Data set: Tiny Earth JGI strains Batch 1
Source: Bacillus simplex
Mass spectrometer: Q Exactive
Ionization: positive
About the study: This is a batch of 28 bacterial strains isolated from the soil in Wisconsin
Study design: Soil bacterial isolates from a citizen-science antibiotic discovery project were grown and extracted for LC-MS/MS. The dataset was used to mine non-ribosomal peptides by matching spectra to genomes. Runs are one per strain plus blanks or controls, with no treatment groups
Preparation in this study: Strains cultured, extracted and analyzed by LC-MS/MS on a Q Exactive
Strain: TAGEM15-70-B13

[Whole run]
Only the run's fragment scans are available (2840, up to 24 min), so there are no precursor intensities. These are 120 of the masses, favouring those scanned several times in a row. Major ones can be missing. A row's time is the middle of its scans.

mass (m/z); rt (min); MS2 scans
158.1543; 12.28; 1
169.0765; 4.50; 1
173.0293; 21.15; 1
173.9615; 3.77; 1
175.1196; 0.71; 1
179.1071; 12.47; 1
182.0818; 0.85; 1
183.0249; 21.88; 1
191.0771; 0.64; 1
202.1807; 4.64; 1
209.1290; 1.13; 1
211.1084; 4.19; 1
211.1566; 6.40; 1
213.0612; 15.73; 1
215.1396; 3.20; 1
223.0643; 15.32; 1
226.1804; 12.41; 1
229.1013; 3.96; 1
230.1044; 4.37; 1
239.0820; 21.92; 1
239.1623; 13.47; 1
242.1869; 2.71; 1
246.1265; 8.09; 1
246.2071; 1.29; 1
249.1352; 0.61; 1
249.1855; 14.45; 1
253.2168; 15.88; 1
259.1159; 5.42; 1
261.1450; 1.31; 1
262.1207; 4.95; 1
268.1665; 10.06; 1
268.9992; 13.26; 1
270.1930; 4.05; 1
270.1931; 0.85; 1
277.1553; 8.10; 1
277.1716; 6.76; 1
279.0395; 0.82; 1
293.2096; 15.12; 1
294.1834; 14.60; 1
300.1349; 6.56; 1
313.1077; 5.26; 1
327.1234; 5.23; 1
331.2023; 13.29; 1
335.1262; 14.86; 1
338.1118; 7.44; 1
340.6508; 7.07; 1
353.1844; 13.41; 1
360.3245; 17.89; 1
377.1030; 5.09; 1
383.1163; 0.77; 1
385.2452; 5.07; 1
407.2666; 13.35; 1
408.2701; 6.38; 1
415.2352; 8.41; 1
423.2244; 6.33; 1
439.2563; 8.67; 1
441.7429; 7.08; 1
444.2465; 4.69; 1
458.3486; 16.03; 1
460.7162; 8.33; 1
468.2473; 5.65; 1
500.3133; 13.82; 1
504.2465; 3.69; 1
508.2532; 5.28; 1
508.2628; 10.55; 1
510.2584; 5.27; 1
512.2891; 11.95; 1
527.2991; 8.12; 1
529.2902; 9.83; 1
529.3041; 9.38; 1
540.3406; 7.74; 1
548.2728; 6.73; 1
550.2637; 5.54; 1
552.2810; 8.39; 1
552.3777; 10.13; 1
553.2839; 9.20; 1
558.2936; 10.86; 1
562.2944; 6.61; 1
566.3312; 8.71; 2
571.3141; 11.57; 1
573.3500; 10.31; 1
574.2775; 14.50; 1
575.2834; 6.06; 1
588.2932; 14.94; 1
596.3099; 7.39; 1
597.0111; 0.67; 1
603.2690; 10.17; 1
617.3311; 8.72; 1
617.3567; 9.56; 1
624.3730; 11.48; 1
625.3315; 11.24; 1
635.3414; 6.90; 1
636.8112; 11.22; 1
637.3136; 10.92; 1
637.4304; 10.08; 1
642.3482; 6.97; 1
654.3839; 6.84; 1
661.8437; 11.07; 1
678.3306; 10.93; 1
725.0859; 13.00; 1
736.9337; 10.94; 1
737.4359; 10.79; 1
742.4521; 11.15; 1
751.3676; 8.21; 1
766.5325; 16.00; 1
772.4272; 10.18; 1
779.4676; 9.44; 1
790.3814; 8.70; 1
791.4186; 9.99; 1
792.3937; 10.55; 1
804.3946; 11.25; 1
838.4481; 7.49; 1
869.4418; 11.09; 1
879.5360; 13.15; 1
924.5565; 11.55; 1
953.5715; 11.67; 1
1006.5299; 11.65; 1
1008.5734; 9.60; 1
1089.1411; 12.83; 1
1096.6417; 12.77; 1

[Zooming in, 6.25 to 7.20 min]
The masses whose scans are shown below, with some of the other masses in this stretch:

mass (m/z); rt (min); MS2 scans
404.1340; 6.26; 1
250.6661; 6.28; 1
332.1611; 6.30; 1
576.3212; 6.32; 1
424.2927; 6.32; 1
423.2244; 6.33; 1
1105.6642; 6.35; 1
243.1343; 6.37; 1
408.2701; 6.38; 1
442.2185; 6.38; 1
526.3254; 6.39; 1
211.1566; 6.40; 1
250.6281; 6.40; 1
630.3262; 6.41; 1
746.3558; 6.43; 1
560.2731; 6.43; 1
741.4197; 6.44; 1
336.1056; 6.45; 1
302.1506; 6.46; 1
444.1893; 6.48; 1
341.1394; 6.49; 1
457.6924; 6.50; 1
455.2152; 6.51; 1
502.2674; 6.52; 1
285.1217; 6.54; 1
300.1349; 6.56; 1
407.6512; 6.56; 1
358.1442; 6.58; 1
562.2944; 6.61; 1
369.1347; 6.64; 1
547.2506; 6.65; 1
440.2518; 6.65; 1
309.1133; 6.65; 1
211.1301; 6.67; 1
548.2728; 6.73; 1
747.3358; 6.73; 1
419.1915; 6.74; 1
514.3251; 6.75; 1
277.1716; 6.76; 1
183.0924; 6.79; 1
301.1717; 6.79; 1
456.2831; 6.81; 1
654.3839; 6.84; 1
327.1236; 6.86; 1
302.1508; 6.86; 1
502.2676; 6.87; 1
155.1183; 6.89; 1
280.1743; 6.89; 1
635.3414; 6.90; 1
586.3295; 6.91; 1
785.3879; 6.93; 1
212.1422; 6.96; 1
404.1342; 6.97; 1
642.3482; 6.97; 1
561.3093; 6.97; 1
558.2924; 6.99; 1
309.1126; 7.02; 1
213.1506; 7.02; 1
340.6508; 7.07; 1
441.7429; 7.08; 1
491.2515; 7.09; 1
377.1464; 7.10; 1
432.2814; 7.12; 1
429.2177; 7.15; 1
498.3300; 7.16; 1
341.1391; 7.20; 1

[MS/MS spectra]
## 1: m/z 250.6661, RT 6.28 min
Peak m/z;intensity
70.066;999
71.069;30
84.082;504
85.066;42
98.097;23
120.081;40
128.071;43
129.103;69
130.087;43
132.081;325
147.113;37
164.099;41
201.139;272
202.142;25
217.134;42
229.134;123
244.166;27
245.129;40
Not annotated.

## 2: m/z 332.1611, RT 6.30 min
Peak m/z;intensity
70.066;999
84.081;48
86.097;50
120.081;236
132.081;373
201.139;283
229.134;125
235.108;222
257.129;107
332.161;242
Losses from the precursor: C2H5NO2 to 257.129. Fragments with one fitting formula: 132.081 C9H10N+, 120.081 C8H10N+.

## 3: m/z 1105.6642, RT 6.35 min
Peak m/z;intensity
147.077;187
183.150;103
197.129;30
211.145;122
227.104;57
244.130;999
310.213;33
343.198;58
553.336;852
Ion formula C52H89N12O14+; adduct and structure open.
Assigned peaks:
  147.077 = C5H11N2O3+
  183.150 = C10H19N2O+
  211.145 = C11H19N2O2+
  244.130 = C10H18N3O4+

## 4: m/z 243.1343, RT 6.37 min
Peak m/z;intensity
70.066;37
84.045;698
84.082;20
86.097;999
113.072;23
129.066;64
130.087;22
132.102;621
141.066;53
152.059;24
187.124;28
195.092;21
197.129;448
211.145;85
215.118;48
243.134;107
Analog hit: Pyroglutamylvaline | CC(C)C(NC(=O)C1CCC(=O)N1)C(=O)O | [M+H]+ | delta +14.0157 | +CH2. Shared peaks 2, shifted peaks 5. So [M+H]+ of C11H18N2O4. Probably one more CH2 (methylated form or homolog); the site is not known. Treat the relationship as a lead only.
Assigned peaks:
  70.066 = C4H8N+
  84.045 = C4H6NO+
  84.082 = C5H10N+
  86.097 = C5H12N+
  129.066 = C5H9N2O2+
  130.087 = C6H12NO2+
  132.102 = C6H14NO2+
  197.129 = C10H17N2O2+ (loss of CH2O2)
  243.134 = precursor

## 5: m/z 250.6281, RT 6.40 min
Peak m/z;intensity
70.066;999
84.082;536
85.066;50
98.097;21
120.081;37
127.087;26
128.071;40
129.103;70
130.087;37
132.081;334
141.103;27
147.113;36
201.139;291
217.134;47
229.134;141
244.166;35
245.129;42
Unknown.

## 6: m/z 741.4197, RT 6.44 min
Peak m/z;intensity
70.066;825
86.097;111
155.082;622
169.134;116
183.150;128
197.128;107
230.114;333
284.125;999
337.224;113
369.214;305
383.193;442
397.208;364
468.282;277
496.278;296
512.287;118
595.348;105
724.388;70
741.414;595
Tentative composition C33H57N8O11+.
Assigned peaks:
  70.066 = C4H8N+
  86.097 = C5H12N+
  155.082 = C7H11N2O2+
  169.134 = C9H17N2O+
  183.150 = C10H19N2O+
  197.128 = C10H17N2O2+
  230.114 = C9H16N3O4+
  284.125 = C12H18N3O5+
  512.287 = C26H42NO9+
  724.388 = C33H54N7O11+ (loss of NH3)
  741.414 = precursor

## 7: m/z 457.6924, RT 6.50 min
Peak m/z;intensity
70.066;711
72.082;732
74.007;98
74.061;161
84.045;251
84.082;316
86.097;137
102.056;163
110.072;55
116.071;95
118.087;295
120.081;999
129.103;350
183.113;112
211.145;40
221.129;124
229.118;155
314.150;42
Fragments with one fitting formula: 129.103 C6H13N2O+, 120.081 C8H10N+, 118.087 C5H12NO2+, 116.071 C5H10NO2+, 110.072 C5H8N3+, 102.056 C4H8NO2+, 86.097 C5H12N+, 84.082 C5H10N+, 84.045 C4H6NO+, 74.061 C3H8NO+.

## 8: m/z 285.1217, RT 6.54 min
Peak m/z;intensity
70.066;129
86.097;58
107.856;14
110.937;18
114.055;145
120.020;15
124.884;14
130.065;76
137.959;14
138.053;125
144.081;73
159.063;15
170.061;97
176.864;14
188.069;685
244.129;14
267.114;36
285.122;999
Ion C14H18N2NaO3+, likely [M+Na]+ of C14H18N2O3; structure open. Likely class: Carboxylic acids and derivatives.
Possible structures for C14H18N2O3 [M+Na]+ (probability):
  Prolylyphenylalanine, O=C(O)C(Cc1ccccc1)NC(=O)C1CCCN1, p=0.10
  none of these, p=0.90
Assigned peaks:
  70.066 = C4H8N+
  86.097 = C5H12N+
  114.055 = C5H8NO2+
  130.065 = C9H8N+
  138.053 = C5H9NNaO2+
  144.081 = C10H10N+
  170.061 = C11H8NO+
  188.069 = C9H11NNaO2+ (loss of C5H7NO)
  285.122 = precursor

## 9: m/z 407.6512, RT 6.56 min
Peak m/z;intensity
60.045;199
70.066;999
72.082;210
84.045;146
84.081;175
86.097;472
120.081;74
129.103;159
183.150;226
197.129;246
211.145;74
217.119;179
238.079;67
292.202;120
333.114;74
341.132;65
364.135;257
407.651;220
Fragments with one fitting formula: 129.103 C6H13N2O+, 120.081 C8H10N+, 86.097 C5H12N+, 84.081 C5H10N+, 84.045 C4H6NO+.

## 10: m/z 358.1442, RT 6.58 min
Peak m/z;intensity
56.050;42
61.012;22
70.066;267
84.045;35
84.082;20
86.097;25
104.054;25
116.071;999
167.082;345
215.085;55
Ion C15H24N3O5S+, likely [M+H]+ of C15H23N3O5S; structure open.
Possible structures (probability):
  CSCCC(NC(=O)C1CCC(=O)N1)C(=O)N1CCCC1C(=O)O as [M+H]+ (in silico), p=0.20
  Glu-Met-Pro, CSCCC(NC(=O)C(N)CCC(=O)O)C(=O)N1CCCC1C(=O)O as [M+H-H2O]+, p=0.05
  none of these, p=0.75
Assigned peaks:
  56.050 = C3H6N+
  70.066 = C4H8N+
  116.071 = C5H10NO2+
  167.082 = C8H11N2O2+
  215.085 = C9H15N2O2S+

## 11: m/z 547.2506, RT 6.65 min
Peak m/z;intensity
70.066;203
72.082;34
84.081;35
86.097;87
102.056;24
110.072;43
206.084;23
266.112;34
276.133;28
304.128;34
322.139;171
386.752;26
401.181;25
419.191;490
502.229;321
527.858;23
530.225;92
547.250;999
Ion C23H36N6NaO8+, likely [M+Na]+ of C23H36N6O8; structure open. Likely class: Polypeptides.
Assigned peaks:
  70.066 = C4H8N+
  72.082 = C4H10N+
  84.081 = C5H10N+
  86.097 = C5H12N+
  102.056 = C4H8NO2+
  110.072 = C5H8N3+
  266.112 = C10H17N3NaO4+
  276.133 = C12H19N3NaO3+
  304.128 = C13H19N3NaO4+
  322.139 = C13H21N3NaO5+
  401.181 = C18H26N4NaO5+
  502.229 = C22H33N5NaO7+ (loss of CH3NO)
  530.225 = C23H33N5NaO8+ (loss of NH3)
  547.250 = precursor

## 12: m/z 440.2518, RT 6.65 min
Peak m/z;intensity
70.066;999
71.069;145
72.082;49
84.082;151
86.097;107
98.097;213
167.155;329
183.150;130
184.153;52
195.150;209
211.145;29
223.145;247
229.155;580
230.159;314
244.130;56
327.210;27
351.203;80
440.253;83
Ion C20H34N5O6+, likely [M+H]+ of C20H33N5O6; structure open. Likely class: Polypeptides. A better scan would help confirm this.
Possible structures for C20H33N5O6 [M+H]+ (probability):
  CC(C)C(NC(=O)C1CCCN1)C(=O)N1CCCC1C(=O)NC(CCC(N)=O)C(=O)O (in silico), p=0.07
  CC(C)C(N)C(=O)N1CCCC1C(=O)N1CCCC1C(=O)NC(CCC(N)=O)C(=O)O (in silico), p=0.03
  none of these, p=0.90
Assigned peaks:
  70.066 = C4H8N+
  72.082 = C4H10N+
  84.082 = C5H10N+
  86.097 = C5H12N+
  98.097 = C6H12N+
  167.155 = C10H19N2+
  183.150 = C10H19N2O+
  195.150 = C11H19N2O+
  223.145 = C12H19N2O2+
  229.155 = C11H21N2O3+
  244.130 = C10H18N3O4+
  351.203 = C17H27N4O4+ (loss of C3H7NO2)
  440.253 = precursor

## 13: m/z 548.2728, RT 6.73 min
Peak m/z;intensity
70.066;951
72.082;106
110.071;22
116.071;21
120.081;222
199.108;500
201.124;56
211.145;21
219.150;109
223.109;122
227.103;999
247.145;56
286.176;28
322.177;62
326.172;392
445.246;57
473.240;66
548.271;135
Ion C26H38N5O8+, likely [M+H]+ of C26H37N5O8; structure open. Likely class: Polypeptides.
Possible structures for C26H37N5O8 [M+H]+ (probability):
  CC(C)C(NC(=O)C(CCC(=O)O)NC(=O)C1CCCN1)C(=O)NC(Cc1ccccc1)C(=O)NCC(=O)O (in silico), p=0.15
  none of these, p=0.85
Assigned peaks:
  70.066 = C4H8N+
  72.082 = C4H10N+
  120.081 = C8H10N+
  199.108 = C9H15N2O3+
  201.124 = C9H17N2O3+
  219.150 = C13H19N2O+
  223.109 = C11H15N2O3+
  227.103 = C10H15N2O4+
  247.145 = C14H19N2O2+
  322.177 = C16H24N3O4+
  326.172 = C15H24N3O5+
  445.246 = C23H33N4O5+
  473.240 = C24H33N4O6+ (loss of C2H5NO2)
  548.271 = precursor

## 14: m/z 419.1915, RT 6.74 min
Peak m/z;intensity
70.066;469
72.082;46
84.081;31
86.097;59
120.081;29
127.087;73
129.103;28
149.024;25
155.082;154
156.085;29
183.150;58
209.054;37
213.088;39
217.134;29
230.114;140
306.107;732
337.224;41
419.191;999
Ion C18H28N4NaO6+, likely [M+Na]+ of C18H28N4O6; structure open.
Assigned peaks:
  70.066 = C4H8N+
  72.082 = C4H10N+
  84.081 = C5H10N+
  86.097 = C5H12N+
  120.081 = C8H10N+
  127.087 = C6H11N2O+
  155.082 = C7H11N2O2+
  183.150 = C10H19N2O+
  209.054 = C7H10N2NaO4+
  213.088 = C9H13N2O4+
  230.114 = C9H16N3O4+
  306.107 = C12H17N3NaO5+
  419.191 = precursor

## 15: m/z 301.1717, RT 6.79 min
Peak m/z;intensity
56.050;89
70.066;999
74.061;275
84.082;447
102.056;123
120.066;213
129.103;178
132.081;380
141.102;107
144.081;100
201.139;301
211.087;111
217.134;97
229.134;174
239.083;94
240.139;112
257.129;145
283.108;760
Fragments with one fitting formula: 144.081 C10H10N+, 132.081 C9H10N+, 129.103 C6H13N2O+, 120.066 C4H10NO3+, 102.056 C4H8NO2+, 84.082 C5H10N+.

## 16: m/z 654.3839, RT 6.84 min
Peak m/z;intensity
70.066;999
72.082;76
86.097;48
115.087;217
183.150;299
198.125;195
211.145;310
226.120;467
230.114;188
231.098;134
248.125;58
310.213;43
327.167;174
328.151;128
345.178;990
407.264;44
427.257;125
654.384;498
Ion C30H52N7O9+, likely [M+H]+ of C30H51N7O9; structure open.
Assigned peaks:
  70.066 = C4H8N+
  72.082 = C4H10N+
  86.097 = C5H12N+
  115.087 = C5H11N2O+
  183.150 = C10H19N2O+
  198.125 = C9H16N3O2+
  211.145 = C11H19N2O2+
  226.120 = C10H16N3O3+
  230.114 = C9H16N3O4+
  231.098 = C9H15N2O5+
  248.125 = C9H18N3O5+
  310.213 = C16H28N3O3+
  327.167 = C14H23N4O5+
  328.151 = C14H22N3O6+
  345.178 = C14H25N4O6+
  407.264 = C16H35N6O6+
  427.257 = C20H35N4O6+
  654.384 = precursor

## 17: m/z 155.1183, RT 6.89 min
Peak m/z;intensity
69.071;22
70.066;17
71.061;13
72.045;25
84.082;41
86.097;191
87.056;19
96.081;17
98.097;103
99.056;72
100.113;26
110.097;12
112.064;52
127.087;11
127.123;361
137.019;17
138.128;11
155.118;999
Ion formula C8H15N2O+; adduct and structure open.
Assigned peaks:
  69.071 = C5H9+ (loss of C3H6N2O)
  70.066 = C4H8N+ (loss of C4H7NO)
  72.045 = C3H6NO+ (loss of C5H9N)
  84.082 = C5H10N+ (loss of C3H5NO)
  86.097 = C5H12N+ (loss of C3H3NO)
  87.056 = C3H7N2O+ (loss of C5H8)
  96.081 = C6H10N+ (loss of C2H5NO)
  98.097 = C6H12N+ (loss of C2H3NO)
  99.056 = C4H7N2O+ (loss of C4H8)
  100.113 = C6H14N+ (loss of C2HNO)
  127.123 = C7H15N2+ (loss of CO)
  155.118 = precursor

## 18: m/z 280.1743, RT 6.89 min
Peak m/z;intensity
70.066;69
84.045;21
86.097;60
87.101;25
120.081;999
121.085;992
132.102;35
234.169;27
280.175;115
Tentative composition C15H23N2O3+. What was isolated is the M+1 isotope of that ion.

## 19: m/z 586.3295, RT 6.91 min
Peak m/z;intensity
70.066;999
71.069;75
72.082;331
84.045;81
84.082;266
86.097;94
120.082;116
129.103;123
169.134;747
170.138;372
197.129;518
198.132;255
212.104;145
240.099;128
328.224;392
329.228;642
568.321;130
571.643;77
Tentative composition C26H45N6O9+. What was isolated is the M+1 isotope of that ion.

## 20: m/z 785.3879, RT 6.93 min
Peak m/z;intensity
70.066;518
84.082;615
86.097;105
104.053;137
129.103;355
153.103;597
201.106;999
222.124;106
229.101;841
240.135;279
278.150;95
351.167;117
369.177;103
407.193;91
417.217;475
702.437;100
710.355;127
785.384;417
Ion C34H57N8O11S+, likely [M+H]+ of C34H56N8O11S; structure open. Likely class: Polypeptides.
Assigned peaks:
  70.066 = C4H8N+
  84.082 = C5H10N+
  86.097 = C5H12N+
  104.053 = C4H10NS+
  129.103 = C6H13N2O+
  153.103 = C8H13N2O+
  222.124 = C11H16N3O2+
  240.135 = C11H18N3O3+
  278.150 = C14H20N3O3+
  710.355 = C32H52N7O9S+ (loss of C2H5NO2)
  785.384 = precursor

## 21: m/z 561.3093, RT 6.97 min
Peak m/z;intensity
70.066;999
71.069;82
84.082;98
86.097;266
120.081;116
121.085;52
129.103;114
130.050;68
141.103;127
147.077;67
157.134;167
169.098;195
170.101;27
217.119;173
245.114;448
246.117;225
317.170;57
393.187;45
Fragments with one fitting formula: 169.098 C8H13N2O2+, 157.134 C8H17N2O+, 147.077 C5H11N2O3+, 141.103 C7H13N2O+, 130.050 C5H8NO3+, 129.103 C6H13N2O+, 120.081 C8H10N+, 86.097 C5H12N+, 84.082 C5H10N+.

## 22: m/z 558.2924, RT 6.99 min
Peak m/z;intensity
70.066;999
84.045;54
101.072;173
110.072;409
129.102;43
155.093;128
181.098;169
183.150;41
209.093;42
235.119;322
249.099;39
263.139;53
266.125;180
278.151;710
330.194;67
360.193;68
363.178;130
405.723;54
Tentative composition C28H40N5O7+. The call may need more than this one scan.
Assigned peaks:
  70.066 = C4H8N+
  84.045 = C4H6NO+
  101.072 = C4H9N2O+
  110.072 = C5H8N3+
  129.102 = C6H13N2O+
  155.093 = C6H11N4O+
  181.098 = C9H13N2O2+
  183.150 = C10H19N2O+
  209.093 = C10H13N2O3+
  263.139 = C14H19N2O3+
  278.151 = C14H20N3O3+
  330.194 = C17H24N5O2+
  360.193 = C19H26N3O4+

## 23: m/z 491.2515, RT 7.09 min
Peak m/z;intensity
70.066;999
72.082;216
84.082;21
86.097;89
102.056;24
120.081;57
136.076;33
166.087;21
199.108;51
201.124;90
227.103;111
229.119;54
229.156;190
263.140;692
Ion formula C24H35N4O7+; adduct and structure open.
Assigned peaks:
  70.066 = C4H8N+
  72.082 = C4H10N+
  86.097 = C5H12N+
  120.081 = C8H10N+
  199.108 = C9H15N2O3+
  201.124 = C9H17N2O3+
  227.103 = C10H15N2O4+
  229.119 = C10H17N2O4+
  229.156 = C11H21N2O3+
  263.140 = C14H19N2O3+

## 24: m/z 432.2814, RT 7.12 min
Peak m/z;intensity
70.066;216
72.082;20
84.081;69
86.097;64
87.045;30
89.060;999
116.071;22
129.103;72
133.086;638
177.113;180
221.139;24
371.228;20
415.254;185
Ion formula C18H42NO10+; adduct and structure open. Likely class: Organooxygen compounds.
Assigned peaks:
  89.060 = C4H9O2+
  133.086 = C6H13O3+
  177.113 = C8H17O4+
  415.254 = C18H39O10+ (loss of NH3)

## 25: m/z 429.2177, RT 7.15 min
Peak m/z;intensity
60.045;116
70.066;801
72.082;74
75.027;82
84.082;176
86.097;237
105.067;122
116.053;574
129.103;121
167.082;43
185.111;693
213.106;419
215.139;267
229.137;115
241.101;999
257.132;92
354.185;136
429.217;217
Tentative composition C19H33N4O5S+.
Assigned peaks:
  60.045 = C2H6NO+
  70.066 = C4H8N+
  72.082 = C4H10N+
  75.027 = C3H7S+
  84.082 = C5H10N+
  86.097 = C5H12N+
  105.067 = C3H9N2O2+
  116.053 = C5H10NS+
  129.103 = C6H13N2O+
  167.082 = C8H11N2O2+
  185.111 = C9H17N2S+
  213.106 = C10H17N2OS+
  215.139 = C10H19N2O3+
  229.137 = C11H21N2OS+
  241.101 = C11H17N2O2S+
  354.185 = C17H28N3O3S+ (loss of C2H5NO2)
  429.217 = precursor

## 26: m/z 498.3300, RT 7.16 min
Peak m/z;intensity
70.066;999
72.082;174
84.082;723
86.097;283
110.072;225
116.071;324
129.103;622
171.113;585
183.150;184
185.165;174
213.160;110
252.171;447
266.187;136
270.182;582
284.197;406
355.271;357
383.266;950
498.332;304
Ion C24H44N5O6+, likely [M+H]+ of C24H43N5O6; structure open.
Assigned peaks:
  70.066 = C4H8N+
  72.082 = C4H10N+
  84.082 = C5H10N+
  86.097 = C5H12N+
  110.072 = C5H8N3+
  116.071 = C5H10NO2+
  129.103 = C6H13N2O+
  171.113 = C8H15N2O2+
  183.150 = C10H19N2O+
  185.165 = C10H21N2O+
  213.160 = C11H21N2O2+
  252.171 = C13H22N3O2+
  266.187 = C14H24N3O2+
  270.182 = C13H24N3O3+
  284.197 = C14H26N3O3+
  355.271 = C18H35N4O3+
  383.266 = C19H35N4O4+
  498.332 = precursor

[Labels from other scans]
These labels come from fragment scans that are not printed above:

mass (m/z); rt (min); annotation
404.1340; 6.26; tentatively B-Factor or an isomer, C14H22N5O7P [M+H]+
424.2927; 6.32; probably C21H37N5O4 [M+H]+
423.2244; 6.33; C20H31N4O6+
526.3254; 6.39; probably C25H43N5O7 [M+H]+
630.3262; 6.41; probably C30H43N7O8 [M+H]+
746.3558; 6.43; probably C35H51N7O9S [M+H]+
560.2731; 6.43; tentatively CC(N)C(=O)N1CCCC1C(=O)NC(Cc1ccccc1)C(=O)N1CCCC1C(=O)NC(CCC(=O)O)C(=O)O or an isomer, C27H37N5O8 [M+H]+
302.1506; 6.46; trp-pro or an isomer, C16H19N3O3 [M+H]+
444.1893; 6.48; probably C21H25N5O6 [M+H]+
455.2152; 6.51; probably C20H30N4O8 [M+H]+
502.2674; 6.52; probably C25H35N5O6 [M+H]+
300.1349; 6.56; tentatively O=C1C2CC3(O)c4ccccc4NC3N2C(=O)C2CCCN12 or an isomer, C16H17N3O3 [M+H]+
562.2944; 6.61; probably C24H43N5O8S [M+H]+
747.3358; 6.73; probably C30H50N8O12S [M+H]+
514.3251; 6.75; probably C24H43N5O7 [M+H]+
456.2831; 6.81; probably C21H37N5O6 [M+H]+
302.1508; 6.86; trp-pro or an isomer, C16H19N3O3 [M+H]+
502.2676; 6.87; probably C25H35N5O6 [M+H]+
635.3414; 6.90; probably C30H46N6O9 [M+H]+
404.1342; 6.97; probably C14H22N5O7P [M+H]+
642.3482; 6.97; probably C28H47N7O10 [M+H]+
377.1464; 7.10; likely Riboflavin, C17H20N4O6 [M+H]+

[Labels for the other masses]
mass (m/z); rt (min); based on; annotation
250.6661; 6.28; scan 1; unassigned
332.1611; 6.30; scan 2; unassigned
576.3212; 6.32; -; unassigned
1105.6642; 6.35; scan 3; C52H89N12O14+
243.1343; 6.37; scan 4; probably C11H18N2O4 [M+H]+
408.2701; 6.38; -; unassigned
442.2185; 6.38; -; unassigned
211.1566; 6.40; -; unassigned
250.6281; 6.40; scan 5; unassigned
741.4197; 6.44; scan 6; tentatively C33H57N8O11+
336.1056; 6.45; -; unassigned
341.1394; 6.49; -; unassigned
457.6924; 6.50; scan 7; unassigned
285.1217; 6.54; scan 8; probably C14H18N2O3 [M+Na]+
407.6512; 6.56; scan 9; unassigned
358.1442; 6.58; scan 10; probably C15H23N3O5S [M+H]+
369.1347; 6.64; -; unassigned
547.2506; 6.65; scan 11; probably C23H36N6O8 [M+Na]+
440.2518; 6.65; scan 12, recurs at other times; probably C20H33N5O6 [M+H]+ (perhaps background, or a peak's tail)
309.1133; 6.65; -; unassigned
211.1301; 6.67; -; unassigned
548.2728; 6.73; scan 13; probably C26H37N5O8 [M+H]+
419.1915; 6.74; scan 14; probably C18H28N4O6 [M+Na]+
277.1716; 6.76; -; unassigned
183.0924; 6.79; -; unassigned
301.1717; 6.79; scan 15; unassigned
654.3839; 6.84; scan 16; probably C30H51N7O9 [M+H]+
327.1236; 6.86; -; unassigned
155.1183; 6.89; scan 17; C8H15N2O+
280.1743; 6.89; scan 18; perhaps an isotope peak of C15H23N2O3+
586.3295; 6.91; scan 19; perhaps an isotope peak of C26H45N6O9+
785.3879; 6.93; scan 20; probably C34H56N8O11S [M+H]+
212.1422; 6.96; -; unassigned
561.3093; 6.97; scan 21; unassigned
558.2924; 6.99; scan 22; tentatively C28H40N5O7+
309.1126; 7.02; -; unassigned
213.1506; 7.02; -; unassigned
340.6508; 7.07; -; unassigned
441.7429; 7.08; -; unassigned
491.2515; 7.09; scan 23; C24H35N4O7+
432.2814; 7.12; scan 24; C18H42NO10+
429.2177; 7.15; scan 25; tentatively C19H33N4O5S+
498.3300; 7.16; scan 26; probably C24H43N5O6 [M+H]+
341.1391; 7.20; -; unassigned